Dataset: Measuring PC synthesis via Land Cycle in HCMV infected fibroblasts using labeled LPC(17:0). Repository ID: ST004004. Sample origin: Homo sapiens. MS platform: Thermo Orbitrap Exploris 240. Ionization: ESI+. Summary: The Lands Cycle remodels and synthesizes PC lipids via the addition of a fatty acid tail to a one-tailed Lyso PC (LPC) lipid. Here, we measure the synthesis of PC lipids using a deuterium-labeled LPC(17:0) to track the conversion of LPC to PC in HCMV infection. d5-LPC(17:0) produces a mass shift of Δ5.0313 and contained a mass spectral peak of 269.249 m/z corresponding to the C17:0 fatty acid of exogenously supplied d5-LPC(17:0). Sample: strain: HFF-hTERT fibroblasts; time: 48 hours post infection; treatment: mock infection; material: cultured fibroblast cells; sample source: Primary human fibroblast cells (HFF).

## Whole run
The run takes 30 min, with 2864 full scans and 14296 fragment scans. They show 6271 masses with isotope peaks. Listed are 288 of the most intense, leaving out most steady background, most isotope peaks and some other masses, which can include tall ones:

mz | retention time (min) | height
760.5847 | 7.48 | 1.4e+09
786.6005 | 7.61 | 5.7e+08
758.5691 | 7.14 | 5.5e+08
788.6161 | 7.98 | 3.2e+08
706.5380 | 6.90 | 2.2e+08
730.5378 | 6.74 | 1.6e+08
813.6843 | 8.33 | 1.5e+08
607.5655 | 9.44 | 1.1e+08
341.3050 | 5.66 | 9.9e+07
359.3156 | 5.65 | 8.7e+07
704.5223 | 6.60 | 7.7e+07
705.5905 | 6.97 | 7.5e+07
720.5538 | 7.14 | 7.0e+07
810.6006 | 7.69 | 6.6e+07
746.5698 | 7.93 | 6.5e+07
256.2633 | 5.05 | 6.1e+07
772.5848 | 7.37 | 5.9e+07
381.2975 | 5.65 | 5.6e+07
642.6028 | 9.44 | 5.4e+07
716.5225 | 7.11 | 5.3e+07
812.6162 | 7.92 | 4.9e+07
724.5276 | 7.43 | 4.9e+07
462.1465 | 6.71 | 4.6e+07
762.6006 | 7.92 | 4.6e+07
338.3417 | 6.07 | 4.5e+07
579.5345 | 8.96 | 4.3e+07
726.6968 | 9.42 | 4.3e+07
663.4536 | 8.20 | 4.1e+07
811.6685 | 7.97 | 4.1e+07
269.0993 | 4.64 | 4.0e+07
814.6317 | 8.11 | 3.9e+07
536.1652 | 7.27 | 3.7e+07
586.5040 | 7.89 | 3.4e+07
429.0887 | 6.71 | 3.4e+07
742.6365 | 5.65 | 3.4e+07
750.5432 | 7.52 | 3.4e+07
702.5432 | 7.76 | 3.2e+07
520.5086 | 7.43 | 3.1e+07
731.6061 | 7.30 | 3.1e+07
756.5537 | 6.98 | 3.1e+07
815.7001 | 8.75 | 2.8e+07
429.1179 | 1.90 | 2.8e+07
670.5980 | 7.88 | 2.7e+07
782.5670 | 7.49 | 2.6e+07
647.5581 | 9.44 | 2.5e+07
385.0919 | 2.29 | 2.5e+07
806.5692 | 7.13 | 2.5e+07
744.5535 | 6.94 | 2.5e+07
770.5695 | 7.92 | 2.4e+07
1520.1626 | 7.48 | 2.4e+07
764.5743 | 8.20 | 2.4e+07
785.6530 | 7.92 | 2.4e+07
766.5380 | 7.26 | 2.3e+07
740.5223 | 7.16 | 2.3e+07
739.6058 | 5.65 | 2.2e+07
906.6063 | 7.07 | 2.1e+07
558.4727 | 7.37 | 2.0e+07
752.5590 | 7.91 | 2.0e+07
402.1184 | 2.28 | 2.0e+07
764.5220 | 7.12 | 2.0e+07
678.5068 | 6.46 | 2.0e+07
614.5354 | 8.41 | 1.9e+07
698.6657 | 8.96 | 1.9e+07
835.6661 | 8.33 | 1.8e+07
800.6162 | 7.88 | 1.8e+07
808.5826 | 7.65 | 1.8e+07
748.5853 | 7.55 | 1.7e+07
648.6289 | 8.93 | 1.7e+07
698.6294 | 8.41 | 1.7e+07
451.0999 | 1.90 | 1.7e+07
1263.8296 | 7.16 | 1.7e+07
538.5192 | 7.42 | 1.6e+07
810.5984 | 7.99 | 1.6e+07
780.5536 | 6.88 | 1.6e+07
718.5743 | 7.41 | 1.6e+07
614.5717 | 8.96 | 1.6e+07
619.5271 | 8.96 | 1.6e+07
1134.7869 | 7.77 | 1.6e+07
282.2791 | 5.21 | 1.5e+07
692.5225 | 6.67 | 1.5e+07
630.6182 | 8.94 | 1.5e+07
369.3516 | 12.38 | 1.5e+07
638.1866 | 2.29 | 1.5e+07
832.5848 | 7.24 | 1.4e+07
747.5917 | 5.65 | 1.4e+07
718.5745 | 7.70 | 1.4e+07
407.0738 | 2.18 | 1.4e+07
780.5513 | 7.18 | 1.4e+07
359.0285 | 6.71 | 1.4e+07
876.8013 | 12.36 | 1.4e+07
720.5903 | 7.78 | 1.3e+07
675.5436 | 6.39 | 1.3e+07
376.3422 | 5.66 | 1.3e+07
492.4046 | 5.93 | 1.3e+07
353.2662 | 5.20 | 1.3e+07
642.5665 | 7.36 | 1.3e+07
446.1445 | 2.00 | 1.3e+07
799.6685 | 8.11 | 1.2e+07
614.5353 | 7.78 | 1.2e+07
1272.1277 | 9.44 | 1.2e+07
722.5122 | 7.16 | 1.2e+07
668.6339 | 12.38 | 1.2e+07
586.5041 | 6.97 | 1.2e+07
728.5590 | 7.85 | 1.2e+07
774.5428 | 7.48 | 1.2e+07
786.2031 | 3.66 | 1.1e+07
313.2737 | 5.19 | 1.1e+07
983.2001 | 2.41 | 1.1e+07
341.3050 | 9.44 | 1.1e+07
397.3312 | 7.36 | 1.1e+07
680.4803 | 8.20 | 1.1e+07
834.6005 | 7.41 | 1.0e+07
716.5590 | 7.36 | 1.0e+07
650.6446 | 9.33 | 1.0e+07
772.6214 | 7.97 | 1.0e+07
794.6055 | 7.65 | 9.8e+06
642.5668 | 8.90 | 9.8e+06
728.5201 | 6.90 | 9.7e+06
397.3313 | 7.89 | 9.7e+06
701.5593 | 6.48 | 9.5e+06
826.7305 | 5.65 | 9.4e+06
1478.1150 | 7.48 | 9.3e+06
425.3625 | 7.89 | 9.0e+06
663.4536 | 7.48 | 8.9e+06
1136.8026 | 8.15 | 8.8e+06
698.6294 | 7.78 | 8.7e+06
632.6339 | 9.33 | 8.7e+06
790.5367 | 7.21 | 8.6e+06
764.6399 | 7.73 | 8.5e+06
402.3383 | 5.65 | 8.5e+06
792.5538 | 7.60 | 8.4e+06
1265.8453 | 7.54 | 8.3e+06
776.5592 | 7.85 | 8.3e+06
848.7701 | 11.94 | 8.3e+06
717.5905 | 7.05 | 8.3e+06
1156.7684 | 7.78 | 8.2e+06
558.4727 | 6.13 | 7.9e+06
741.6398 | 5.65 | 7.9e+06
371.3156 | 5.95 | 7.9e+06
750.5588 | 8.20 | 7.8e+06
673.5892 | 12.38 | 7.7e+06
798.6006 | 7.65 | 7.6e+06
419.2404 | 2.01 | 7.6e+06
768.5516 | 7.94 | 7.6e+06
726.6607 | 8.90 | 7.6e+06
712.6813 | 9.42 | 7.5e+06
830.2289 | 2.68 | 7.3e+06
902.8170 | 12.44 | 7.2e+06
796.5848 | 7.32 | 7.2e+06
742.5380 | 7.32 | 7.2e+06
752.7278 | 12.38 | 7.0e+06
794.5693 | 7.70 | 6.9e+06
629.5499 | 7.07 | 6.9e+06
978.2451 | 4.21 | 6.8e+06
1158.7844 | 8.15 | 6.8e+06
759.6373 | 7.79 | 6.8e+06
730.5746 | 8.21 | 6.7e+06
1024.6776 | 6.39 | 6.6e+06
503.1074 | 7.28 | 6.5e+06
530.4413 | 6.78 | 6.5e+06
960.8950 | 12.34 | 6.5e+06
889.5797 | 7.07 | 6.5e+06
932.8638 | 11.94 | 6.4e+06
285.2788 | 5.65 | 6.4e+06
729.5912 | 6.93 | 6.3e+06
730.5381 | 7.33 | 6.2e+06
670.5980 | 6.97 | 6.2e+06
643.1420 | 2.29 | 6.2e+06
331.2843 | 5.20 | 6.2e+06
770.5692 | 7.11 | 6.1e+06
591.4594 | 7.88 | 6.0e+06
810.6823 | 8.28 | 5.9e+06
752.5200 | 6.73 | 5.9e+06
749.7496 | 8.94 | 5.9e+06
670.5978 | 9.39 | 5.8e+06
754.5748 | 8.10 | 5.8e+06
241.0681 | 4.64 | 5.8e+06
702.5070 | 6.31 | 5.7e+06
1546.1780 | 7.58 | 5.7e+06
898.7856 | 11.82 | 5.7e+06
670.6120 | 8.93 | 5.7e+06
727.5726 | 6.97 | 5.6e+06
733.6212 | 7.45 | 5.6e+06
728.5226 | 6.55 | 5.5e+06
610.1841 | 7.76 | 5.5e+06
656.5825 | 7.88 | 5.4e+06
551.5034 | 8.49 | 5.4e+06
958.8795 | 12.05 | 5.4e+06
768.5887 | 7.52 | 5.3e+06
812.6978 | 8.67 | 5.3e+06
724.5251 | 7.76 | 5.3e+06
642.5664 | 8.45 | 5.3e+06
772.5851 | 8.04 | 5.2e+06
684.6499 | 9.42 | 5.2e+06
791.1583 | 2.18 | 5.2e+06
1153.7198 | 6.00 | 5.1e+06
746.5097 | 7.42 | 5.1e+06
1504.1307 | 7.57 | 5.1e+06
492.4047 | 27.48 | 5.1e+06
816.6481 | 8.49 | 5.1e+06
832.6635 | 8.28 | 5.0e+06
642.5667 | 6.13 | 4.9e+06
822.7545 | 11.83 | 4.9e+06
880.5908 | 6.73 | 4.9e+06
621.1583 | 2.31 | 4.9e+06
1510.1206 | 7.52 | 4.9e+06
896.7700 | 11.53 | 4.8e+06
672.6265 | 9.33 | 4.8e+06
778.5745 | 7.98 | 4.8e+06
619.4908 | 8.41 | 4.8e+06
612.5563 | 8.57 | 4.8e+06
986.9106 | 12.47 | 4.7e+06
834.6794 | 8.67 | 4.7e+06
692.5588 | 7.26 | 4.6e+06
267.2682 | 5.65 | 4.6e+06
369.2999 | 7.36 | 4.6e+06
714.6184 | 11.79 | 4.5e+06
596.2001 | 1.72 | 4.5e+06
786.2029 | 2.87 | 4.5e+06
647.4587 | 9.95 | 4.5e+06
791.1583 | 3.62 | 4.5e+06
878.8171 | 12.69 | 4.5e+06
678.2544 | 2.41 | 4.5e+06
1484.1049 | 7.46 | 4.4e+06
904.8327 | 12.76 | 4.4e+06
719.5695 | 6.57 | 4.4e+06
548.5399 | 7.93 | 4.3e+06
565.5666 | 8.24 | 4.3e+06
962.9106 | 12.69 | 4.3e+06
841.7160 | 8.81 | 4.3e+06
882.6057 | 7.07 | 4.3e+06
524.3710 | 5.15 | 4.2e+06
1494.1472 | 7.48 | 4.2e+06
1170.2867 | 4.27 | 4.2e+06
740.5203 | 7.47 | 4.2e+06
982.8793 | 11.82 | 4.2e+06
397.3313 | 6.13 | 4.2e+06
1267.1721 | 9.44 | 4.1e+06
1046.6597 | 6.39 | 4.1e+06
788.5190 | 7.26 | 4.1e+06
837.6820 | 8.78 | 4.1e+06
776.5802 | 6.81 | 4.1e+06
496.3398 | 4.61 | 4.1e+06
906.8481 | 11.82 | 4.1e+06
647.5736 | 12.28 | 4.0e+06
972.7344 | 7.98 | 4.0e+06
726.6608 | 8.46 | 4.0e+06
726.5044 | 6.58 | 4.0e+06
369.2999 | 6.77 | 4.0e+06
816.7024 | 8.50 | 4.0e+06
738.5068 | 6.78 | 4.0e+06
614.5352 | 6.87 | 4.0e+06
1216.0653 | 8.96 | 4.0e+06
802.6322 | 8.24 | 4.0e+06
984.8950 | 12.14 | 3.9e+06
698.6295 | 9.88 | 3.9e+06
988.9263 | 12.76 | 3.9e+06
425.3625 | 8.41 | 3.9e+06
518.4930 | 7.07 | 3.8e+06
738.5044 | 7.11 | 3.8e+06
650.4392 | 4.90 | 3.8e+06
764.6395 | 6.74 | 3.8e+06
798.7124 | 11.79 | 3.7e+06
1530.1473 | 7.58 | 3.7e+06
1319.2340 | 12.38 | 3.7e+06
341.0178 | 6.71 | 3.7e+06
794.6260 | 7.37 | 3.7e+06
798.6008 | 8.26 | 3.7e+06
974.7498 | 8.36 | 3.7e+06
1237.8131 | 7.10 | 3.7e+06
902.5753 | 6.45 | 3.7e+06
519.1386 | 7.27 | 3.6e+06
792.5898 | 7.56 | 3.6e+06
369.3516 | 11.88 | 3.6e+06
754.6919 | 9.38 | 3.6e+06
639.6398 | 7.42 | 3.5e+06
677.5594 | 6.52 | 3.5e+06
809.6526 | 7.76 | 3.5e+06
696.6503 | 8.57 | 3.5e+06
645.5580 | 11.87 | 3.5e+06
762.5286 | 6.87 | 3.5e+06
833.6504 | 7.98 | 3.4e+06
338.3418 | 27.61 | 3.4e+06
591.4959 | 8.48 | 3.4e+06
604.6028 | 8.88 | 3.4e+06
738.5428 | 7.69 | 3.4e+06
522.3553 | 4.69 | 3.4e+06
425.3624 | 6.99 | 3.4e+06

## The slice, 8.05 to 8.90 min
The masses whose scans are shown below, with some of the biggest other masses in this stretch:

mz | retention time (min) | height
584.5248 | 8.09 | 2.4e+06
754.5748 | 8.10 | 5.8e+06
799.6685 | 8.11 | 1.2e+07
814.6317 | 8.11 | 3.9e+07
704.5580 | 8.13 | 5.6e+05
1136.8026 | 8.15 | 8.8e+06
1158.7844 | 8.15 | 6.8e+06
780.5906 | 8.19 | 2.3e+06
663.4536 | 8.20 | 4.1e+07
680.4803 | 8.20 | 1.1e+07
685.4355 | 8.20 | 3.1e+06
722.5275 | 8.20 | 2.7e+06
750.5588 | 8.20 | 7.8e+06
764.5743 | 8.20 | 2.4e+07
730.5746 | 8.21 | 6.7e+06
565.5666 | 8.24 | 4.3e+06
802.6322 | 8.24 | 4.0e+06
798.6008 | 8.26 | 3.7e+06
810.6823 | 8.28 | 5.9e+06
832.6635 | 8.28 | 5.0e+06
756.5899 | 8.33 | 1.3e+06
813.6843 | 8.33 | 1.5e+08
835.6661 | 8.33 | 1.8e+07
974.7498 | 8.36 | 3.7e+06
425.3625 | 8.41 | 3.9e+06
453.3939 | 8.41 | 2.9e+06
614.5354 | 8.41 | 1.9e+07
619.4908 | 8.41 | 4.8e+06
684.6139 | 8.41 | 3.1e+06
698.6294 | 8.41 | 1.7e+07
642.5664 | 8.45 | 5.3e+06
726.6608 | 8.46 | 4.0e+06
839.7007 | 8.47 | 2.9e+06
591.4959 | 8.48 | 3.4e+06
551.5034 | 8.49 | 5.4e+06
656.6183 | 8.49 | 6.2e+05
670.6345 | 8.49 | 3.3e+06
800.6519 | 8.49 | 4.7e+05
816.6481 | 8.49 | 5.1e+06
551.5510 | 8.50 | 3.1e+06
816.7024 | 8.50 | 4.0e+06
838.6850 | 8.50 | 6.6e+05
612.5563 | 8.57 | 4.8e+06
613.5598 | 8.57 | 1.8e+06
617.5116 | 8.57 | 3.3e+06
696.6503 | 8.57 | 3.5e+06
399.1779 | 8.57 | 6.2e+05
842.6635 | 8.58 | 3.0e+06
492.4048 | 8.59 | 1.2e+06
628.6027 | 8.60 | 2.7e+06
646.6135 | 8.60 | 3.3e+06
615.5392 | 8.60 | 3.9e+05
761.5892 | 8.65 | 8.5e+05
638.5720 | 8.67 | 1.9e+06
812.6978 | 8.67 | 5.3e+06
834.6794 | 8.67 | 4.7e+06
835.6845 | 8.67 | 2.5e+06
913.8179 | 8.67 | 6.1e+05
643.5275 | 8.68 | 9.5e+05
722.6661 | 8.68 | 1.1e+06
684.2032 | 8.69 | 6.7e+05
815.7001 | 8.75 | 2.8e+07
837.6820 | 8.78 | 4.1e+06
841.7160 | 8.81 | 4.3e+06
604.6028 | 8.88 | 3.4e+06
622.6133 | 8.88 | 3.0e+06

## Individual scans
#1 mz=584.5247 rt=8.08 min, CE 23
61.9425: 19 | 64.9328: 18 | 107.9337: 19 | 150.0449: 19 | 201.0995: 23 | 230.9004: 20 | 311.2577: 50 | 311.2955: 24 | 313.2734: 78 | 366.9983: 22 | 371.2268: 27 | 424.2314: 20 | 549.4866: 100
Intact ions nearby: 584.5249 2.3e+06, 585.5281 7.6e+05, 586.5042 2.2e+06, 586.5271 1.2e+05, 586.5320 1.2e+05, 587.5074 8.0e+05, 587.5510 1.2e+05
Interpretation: The ion is C35H70NO5+. (p = 0.99).
Peak formulas, by exact mass:
- 311.2577 C19H35O3+
- 313.2734 C19H37O3+
- 549.4866 C35H65O4+ (H2O + NH3 lost)

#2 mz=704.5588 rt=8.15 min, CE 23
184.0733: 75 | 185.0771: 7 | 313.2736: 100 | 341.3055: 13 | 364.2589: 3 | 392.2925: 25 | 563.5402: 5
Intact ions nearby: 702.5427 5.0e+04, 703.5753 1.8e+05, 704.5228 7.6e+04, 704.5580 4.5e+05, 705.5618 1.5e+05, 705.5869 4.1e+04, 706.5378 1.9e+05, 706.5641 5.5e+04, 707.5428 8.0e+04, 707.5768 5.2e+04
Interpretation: Level 3: PC O-31:1 | C39H78NO7P | [M+H]+.
Peak formulas, by exact mass:
- 184.0733 C5H15NO4P+
- 313.2736 C19H37O3+
- 341.3055 C21H41O3+
- 392.2925 C20H43NO4P+
- 563.5402 C37H71O3+ (C2H8NO4P lost)

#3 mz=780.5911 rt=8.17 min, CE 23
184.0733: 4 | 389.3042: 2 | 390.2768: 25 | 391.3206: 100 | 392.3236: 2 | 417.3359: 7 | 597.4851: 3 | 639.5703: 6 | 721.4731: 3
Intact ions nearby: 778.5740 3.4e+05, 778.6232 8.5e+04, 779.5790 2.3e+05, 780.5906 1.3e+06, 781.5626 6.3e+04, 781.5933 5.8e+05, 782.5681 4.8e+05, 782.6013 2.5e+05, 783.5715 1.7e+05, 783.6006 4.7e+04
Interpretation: Likely formula C45H82NO7P ([M+H]+, ion C45H83NO7P+). (p = 0.97). Class: Glycerophospholipids.
Peak formulas, by exact mass:
- 390.2768 C20H41NO4P+
- 391.3206 C25H43O3+
- 417.3359 C27H45O3+
- 639.5703 C43H75O3+ (C2H8NO4P lost)

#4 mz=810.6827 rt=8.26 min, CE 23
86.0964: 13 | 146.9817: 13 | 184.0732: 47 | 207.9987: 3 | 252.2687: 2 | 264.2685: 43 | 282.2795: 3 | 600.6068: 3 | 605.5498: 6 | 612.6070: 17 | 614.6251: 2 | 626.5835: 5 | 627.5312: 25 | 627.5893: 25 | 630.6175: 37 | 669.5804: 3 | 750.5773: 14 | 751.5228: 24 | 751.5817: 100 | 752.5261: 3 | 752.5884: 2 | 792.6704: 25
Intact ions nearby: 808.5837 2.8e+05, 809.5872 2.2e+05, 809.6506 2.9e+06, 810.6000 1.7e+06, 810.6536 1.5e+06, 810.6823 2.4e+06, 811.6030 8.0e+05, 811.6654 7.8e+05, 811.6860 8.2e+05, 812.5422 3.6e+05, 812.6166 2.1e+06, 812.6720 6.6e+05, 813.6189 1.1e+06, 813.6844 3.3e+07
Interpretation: Unknown. The spectrum may be mixed.

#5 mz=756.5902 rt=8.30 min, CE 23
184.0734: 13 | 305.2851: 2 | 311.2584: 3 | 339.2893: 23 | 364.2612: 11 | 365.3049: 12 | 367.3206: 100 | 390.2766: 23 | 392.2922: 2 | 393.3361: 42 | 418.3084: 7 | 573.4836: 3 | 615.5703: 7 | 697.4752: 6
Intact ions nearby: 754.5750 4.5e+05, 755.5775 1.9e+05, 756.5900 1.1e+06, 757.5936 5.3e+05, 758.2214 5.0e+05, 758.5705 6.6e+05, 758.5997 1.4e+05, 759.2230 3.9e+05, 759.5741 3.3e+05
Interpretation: The ion is C43H83NO7P+. (p = 0.98). Class: Glycerophospholipids.
Peak formulas, by exact mass:
- 184.0734 C5H15NO4P+
- 339.2893 C21H39O3+
- 364.2612 C18H39NO4P+
- 365.3049 C23H41O3+
- 367.3206 C23H43O3+
- 390.2766 C20H41NO4P+
- 393.3361 C25H45O3+
- 418.3084 C22H45NO4P+
- 615.5703 C41H75O3+ (C2H8NO4P lost)

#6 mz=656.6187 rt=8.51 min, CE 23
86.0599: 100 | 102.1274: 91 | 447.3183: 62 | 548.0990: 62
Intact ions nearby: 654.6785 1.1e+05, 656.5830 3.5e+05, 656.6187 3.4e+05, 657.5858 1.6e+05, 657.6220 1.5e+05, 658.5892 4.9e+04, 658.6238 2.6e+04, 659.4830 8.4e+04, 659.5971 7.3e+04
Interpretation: The ion is C40H82NO5+. (p = 0.96).
Peak formulas, by exact mass:
- 86.0599 C4H8NO+
- 102.1274 C6H16N+

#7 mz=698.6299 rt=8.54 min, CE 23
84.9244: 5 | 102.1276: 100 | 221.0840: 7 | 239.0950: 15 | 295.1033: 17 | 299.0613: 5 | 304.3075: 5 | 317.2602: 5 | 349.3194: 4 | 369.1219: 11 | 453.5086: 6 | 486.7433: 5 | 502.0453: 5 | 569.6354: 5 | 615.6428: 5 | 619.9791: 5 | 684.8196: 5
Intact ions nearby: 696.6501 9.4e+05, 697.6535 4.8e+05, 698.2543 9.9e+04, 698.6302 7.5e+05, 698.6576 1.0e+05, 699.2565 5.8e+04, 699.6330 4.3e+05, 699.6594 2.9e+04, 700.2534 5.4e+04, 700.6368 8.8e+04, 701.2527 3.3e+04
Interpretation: Best ion formula, uncertain: C42H84NO6+. A better scan would help confirm this. (p = 0.79).
Peak formulas, by exact mass:
- 102.1276 C6H16N+

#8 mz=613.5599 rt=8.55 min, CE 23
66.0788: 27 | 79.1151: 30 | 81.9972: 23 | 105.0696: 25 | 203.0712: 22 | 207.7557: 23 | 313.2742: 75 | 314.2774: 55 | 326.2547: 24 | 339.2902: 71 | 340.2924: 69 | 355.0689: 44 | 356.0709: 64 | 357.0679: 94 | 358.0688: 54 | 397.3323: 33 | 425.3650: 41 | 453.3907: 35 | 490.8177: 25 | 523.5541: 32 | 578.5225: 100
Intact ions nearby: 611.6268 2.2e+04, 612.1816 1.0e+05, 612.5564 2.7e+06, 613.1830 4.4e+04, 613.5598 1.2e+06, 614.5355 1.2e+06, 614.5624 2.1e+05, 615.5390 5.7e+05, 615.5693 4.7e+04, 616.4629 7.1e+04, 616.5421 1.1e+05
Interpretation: The ion is C37H74NO5+. What was isolated is the M+1 isotope of that ion.

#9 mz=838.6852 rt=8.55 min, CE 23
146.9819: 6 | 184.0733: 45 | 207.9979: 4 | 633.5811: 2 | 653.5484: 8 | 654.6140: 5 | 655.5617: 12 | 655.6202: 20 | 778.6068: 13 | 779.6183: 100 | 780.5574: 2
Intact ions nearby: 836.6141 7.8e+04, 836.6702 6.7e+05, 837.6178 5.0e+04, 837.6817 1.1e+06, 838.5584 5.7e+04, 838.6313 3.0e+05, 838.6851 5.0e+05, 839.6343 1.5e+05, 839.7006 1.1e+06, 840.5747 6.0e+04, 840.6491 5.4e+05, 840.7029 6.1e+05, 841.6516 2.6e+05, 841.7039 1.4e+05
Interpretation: Likely the lipid SM 42:1;O2 (C47H95N2O6P, [M+Na]+). What was isolated is the M+1 isotope of that ion. (p = 0.79)

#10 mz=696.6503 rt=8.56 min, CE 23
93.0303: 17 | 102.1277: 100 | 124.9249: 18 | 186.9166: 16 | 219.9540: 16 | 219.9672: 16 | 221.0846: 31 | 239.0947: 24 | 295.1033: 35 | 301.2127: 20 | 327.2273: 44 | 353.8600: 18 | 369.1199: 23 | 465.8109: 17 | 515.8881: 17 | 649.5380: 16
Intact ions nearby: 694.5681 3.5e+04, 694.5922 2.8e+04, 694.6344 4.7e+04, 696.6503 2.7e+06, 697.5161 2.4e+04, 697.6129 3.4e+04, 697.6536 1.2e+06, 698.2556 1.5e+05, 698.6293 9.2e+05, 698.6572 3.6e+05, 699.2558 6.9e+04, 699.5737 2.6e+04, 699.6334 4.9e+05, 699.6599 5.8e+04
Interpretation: Best ion formula, uncertain: C43H86NO5+. Some main peaks are unassigned, so the spectrum may be mixed.

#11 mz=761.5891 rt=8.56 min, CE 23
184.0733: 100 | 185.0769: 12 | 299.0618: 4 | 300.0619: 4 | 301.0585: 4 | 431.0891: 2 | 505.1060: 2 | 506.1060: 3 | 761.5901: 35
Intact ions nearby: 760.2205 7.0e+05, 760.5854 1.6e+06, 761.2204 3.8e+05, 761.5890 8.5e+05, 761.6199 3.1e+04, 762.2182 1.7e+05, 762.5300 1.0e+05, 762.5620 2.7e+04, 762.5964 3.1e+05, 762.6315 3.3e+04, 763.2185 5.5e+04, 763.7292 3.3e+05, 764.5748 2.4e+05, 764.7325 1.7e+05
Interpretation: Lipid PC 34:1 (C42H82NO8P, [M+H]+); chains and positions are not fixed. What was isolated is the M+1 isotope of that ion. (p = 0.90)

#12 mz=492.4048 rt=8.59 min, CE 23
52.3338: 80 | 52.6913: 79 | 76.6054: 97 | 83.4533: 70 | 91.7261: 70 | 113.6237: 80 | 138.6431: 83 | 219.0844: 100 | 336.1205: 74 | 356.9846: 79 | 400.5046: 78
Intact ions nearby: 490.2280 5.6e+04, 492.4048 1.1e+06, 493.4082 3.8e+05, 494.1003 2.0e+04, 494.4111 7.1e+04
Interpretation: Best ion formula, uncertain: C30H54NO4+. A better scan would help confirm this. Some main peaks are unassigned, so the spectrum may be mixed.

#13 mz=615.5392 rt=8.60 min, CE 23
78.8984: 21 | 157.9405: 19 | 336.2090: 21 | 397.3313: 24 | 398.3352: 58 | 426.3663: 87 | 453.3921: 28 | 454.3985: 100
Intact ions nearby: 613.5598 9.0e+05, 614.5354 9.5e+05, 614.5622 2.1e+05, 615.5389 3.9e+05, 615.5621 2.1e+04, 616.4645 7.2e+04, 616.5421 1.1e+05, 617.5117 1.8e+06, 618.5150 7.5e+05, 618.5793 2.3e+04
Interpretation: The ion is C36H72NO6+. What was isolated is the M+1 isotope of that ion.

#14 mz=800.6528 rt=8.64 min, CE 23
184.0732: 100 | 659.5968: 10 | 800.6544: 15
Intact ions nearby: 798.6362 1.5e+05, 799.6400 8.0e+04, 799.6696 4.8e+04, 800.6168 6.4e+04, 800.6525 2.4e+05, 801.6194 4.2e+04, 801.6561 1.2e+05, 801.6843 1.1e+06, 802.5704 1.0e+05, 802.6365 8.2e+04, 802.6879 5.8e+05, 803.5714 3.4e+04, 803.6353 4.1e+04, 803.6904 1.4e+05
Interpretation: Lipid: PC O-38:2 (C46H90NO7P, [M+H]+).
Peak formulas, by exact mass:
- 184.0732 C5H15NO4P+
- 659.5968 C43H79O4+
- 800.6544 C46H91NO7P+ precursor

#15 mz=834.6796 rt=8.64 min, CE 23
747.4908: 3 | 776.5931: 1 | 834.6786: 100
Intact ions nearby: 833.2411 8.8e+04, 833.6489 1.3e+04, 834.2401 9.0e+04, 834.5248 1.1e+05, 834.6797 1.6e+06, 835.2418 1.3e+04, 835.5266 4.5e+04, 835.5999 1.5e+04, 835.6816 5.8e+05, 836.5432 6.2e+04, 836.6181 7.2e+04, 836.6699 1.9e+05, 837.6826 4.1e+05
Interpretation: Best ion formula, uncertain: C48H93NNaO8+. A better scan would help confirm this.

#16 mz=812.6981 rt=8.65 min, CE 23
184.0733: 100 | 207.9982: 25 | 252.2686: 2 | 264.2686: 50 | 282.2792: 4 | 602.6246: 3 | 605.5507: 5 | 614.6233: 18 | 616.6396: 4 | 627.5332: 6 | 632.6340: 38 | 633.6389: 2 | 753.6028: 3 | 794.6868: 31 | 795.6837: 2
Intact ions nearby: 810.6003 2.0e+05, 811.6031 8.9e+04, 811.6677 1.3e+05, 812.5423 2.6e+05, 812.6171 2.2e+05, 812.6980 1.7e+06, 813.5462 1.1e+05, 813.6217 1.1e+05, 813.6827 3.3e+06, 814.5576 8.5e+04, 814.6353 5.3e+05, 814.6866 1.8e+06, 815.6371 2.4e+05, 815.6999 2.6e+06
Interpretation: Fragments are those of a hexosylceramide. Mass fits HexCer 18:1;O2/24:0, C48H93NO8, as [M+H]+.
Peak formulas, by exact mass:
- 264.2686 C18H34N+
- 282.2792 C18H36NO+
- 605.5507 C39H73O4+
- 614.6233 C42H80NO+ (C6H14O7 lost)
- 632.6340 C42H82NO2+ (C6H12O6 lost)
- 794.6868 C48H92NO7+ (H2O lost)

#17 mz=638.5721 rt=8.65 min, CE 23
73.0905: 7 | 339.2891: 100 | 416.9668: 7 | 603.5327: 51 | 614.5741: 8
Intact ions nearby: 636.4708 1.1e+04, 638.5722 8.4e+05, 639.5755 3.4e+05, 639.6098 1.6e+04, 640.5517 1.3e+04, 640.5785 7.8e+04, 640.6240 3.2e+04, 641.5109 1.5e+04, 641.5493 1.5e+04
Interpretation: DG 18:1_18:1, C39H72O5, [M+NH4]+; diacylglycerol by its class-specific fragments.
Peak formulas, by exact mass:
- 339.2891 C21H39O3+

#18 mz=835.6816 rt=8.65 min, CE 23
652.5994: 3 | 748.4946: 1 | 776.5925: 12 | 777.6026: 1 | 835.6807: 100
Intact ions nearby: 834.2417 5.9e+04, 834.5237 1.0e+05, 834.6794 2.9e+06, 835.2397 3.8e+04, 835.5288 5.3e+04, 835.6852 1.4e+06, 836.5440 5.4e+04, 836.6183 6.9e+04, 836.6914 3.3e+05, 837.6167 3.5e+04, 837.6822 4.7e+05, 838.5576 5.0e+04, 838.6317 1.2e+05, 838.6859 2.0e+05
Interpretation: Best ion formula, uncertain: C48H93NNaO8+. What was isolated is the M+1 isotope of that ion.

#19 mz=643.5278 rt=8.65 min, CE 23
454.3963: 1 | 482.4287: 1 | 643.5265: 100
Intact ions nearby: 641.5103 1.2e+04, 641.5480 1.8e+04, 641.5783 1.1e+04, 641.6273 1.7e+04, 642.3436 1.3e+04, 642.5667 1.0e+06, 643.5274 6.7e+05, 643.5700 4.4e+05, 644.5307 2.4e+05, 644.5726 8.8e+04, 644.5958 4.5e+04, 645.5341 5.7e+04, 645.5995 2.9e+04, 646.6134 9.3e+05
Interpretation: Appears at about the same time as scan 17, and the two masses fit one molecule, C39H72O5, as [M+NH4]+ there and [M+Na]+ here. That would make the ion C39H72NaO5+.

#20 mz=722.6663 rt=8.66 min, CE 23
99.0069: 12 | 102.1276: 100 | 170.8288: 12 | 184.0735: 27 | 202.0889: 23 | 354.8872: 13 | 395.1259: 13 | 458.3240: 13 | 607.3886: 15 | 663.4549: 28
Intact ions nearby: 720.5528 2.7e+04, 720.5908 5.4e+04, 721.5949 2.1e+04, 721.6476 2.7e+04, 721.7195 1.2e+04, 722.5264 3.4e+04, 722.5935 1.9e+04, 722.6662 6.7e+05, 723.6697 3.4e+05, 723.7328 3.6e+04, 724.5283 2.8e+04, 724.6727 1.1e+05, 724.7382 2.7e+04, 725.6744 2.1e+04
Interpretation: Ranked ion formulas (unconfirmed): C45H88NO5+, score 0.47.

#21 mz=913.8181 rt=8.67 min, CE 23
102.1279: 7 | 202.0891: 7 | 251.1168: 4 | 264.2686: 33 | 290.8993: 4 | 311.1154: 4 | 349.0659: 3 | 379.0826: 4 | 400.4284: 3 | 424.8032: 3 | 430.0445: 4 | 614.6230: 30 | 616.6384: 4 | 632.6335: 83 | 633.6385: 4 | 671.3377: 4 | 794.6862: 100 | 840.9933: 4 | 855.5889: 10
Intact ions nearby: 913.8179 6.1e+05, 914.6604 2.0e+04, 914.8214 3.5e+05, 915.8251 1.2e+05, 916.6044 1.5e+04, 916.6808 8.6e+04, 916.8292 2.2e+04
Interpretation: Best ion formula, uncertain: C54H109N2O8+.

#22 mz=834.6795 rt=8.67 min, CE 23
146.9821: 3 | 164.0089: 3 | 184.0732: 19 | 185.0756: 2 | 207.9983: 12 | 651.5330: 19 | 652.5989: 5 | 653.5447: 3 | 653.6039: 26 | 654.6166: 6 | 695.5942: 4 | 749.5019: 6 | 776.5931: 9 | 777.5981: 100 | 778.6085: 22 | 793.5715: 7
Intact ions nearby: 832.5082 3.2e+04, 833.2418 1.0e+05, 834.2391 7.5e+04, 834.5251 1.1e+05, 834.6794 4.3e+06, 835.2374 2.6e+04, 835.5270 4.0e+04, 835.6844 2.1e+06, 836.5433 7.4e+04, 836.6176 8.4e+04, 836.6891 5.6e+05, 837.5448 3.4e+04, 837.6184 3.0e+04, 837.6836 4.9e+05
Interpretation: Comes out with scan 16, and together they fit one molecule, C48H93NO8, as [M+H]+ there and [M+Na]+ here. That would make the ion C48H93NNaO8+.

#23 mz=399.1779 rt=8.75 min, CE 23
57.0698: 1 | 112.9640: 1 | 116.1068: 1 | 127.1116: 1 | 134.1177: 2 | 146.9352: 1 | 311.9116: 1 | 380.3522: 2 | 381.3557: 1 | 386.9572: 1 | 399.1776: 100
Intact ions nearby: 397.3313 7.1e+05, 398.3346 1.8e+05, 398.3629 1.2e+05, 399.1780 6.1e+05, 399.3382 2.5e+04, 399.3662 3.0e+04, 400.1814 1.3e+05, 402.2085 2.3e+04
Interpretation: No annotation.

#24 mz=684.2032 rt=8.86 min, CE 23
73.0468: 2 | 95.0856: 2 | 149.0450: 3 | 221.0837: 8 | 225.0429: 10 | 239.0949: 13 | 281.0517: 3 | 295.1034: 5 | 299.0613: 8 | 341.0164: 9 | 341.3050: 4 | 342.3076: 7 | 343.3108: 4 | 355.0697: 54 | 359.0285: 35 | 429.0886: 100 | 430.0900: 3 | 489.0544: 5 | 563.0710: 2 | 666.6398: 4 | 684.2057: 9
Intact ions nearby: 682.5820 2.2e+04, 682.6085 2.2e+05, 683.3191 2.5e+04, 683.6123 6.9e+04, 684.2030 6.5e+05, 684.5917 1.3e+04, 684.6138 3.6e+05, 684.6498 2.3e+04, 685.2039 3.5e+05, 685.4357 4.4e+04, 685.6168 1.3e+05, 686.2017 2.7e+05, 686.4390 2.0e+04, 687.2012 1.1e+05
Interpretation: Likely siloxane background ion. (p = 0.95)

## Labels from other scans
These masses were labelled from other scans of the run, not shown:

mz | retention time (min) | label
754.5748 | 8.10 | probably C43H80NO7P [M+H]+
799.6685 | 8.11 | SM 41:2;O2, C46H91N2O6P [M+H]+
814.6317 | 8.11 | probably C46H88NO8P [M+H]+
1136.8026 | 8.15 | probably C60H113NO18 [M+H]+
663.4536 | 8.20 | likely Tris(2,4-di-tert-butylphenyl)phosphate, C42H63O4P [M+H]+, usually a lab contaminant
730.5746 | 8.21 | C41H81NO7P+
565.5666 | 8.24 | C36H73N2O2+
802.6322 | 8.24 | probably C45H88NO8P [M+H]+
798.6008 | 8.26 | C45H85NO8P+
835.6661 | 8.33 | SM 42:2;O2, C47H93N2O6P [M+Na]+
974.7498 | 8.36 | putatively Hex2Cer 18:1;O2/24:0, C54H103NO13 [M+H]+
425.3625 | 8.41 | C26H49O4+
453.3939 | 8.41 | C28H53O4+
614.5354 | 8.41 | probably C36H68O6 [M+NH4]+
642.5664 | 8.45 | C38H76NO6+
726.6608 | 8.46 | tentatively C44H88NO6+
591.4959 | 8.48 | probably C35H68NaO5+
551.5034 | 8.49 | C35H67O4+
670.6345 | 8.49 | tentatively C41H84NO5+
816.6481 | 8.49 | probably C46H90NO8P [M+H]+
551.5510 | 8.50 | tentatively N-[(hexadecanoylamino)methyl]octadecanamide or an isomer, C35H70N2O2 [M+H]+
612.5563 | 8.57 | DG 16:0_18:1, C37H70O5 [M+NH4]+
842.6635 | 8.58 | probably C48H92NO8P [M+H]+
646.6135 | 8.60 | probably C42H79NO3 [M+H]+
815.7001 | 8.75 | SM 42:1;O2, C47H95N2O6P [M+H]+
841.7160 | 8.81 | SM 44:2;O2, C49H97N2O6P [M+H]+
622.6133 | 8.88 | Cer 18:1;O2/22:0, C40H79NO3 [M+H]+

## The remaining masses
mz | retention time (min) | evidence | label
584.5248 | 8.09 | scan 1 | C35H70NO5+
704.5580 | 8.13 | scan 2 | PC O-31:1, C39H78NO7P [M+H]+
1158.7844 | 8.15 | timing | probably [M+Na]+ of the molecule that gives 1136.8026 (C60H113NO18)
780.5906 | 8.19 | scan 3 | probably C45H82NO7P [M+H]+
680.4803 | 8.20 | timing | probably [M+NH4]+ of the molecule that gives 663.4536 (likely Tris(2,4-di-tert-butylphenyl)phosphate), usually a lab contaminant
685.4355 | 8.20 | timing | probably [M+Na]+ of the molecule that gives 663.4536 (likely Tris(2,4-di-tert-butylphenyl)phosphate), usually a lab contaminant
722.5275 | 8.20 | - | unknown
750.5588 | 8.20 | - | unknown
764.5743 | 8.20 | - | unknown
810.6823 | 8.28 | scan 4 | unknown
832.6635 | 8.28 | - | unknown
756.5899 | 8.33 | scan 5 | C43H83NO7P+
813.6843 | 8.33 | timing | probably [M+H]+ of the molecule that gives 835.6661 (SM 42:2;O2)
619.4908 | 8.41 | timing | probably [M+Na]+ of the molecule that gives 614.5354 (C36H68O6)
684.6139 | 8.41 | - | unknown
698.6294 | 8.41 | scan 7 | tentatively C42H84NO6+
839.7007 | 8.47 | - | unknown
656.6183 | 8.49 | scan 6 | C40H82NO5+
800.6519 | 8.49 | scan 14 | PC O-38:2, C46H90NO7P [M+H]+
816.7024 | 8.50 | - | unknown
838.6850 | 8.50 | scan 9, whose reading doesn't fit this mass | unknown
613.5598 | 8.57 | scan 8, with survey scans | probably an isotope peak of 612.5563
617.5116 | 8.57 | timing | probably [M+Na]+ of the molecule that gives 612.5563 (DG 16:0_18:1)
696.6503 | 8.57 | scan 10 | tentatively C43H86NO5+ (the spectrum may be mixed)
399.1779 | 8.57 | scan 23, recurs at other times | unknown (perhaps background, or a peak's tail)
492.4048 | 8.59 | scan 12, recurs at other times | tentatively C30H54NO4+ (the spectrum may be mixed) (perhaps background, or a peak's tail)
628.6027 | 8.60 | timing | probably [M+H-H2O]+ of the molecule that gives 646.6135 (C42H79NO3)
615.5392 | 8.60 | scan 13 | perhaps an isotope peak of C36H72NO6+
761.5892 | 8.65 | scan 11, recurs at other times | perhaps an isotope peak of C42H83NO8P+ (perhaps background, or a peak's tail)
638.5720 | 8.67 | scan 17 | DG 18:1_18:1, C39H72O5 [M+NH4]+
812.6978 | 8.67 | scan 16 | HexCer 18:1;O2/24:0, C48H93NO8 [M+H]+
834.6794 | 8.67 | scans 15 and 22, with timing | probably [M+Na]+ of the molecule that gives 812.6978 (HexCer 18:1;O2/24:0)
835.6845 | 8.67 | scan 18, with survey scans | probably an isotope peak of 834.6794
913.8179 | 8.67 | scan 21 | tentatively C54H109N2O8+
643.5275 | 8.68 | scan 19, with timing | probably [M+Na]+ of the molecule that gives 638.5720 (DG 18:1_18:1)
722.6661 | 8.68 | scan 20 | unknown
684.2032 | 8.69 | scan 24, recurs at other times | probably a siloxane background ion (perhaps background, or a peak's tail)
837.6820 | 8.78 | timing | probably [M+Na]+ of the molecule that gives 815.7001 (SM 42:1;O2)
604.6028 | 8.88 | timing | probably [M+H-H2O]+ of the molecule that gives 622.6133 (Cer 18:1;O2/22:0)

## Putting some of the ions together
- At 8.15 min, 2 masses probably come from one molecule, C60H113NO18: 1136.8026 [M+H]+ and 1158.7844 [M+Na]+.
- At 8.20 min, 3 masses probably come from one molecule, likely Tris(2,4-di-tert-butylphenyl)phosphate (C42H63O4P), usually a lab contaminant: 663.4536 [M+H]+, 685.4355 [M+Na]+ and 680.4803 [M+NH4]+.
- At 8.33 min, 2 masses probably come from one molecule, SM 42:2;O2 (C47H93N2O6P): 835.6661 [M+Na]+ and 813.6843 [M+H]+.
- At 8.41 min, 2 masses probably come from one molecule, C36H68O6: 614.5354 [M+NH4]+ and 619.4908 [M+Na]+.
- At 8.57 min, 2 masses probably come from one molecule, DG 16:0_18:1 (C37H70O5): 612.5563 [M+NH4]+ and 617.5116 [M+Na]+.
- At 8.60 min, 2 masses probably come from one molecule, C42H79NO3: 646.6135 [M+H]+ and 628.6027 [M+H-H2O]+.
- At 8.67 min, 2 masses probably come from one molecule, HexCer 18:1;O2/24:0 (C48H93NO8): 812.6978 [M+H]+ and 834.6794 [M+Na]+.
- At 8.67 min, 2 masses probably come from one molecule, DG 18:1_18:1 (C39H72O5): 638.5720 [M+NH4]+ and 643.5275 [M+Na]+.
- At 8.75 min, 2 masses probably come from one molecule, SM 42:1;O2 (C47H95N2O6P): 815.7001 [M+H]+ and 837.6820 [M+Na]+.
- At 8.88 min, 2 masses probably come from one molecule, Cer 18:1;O2/22:0 (C40H79NO3): 622.6133 [M+H]+ and 604.6028 [M+H-H2O]+.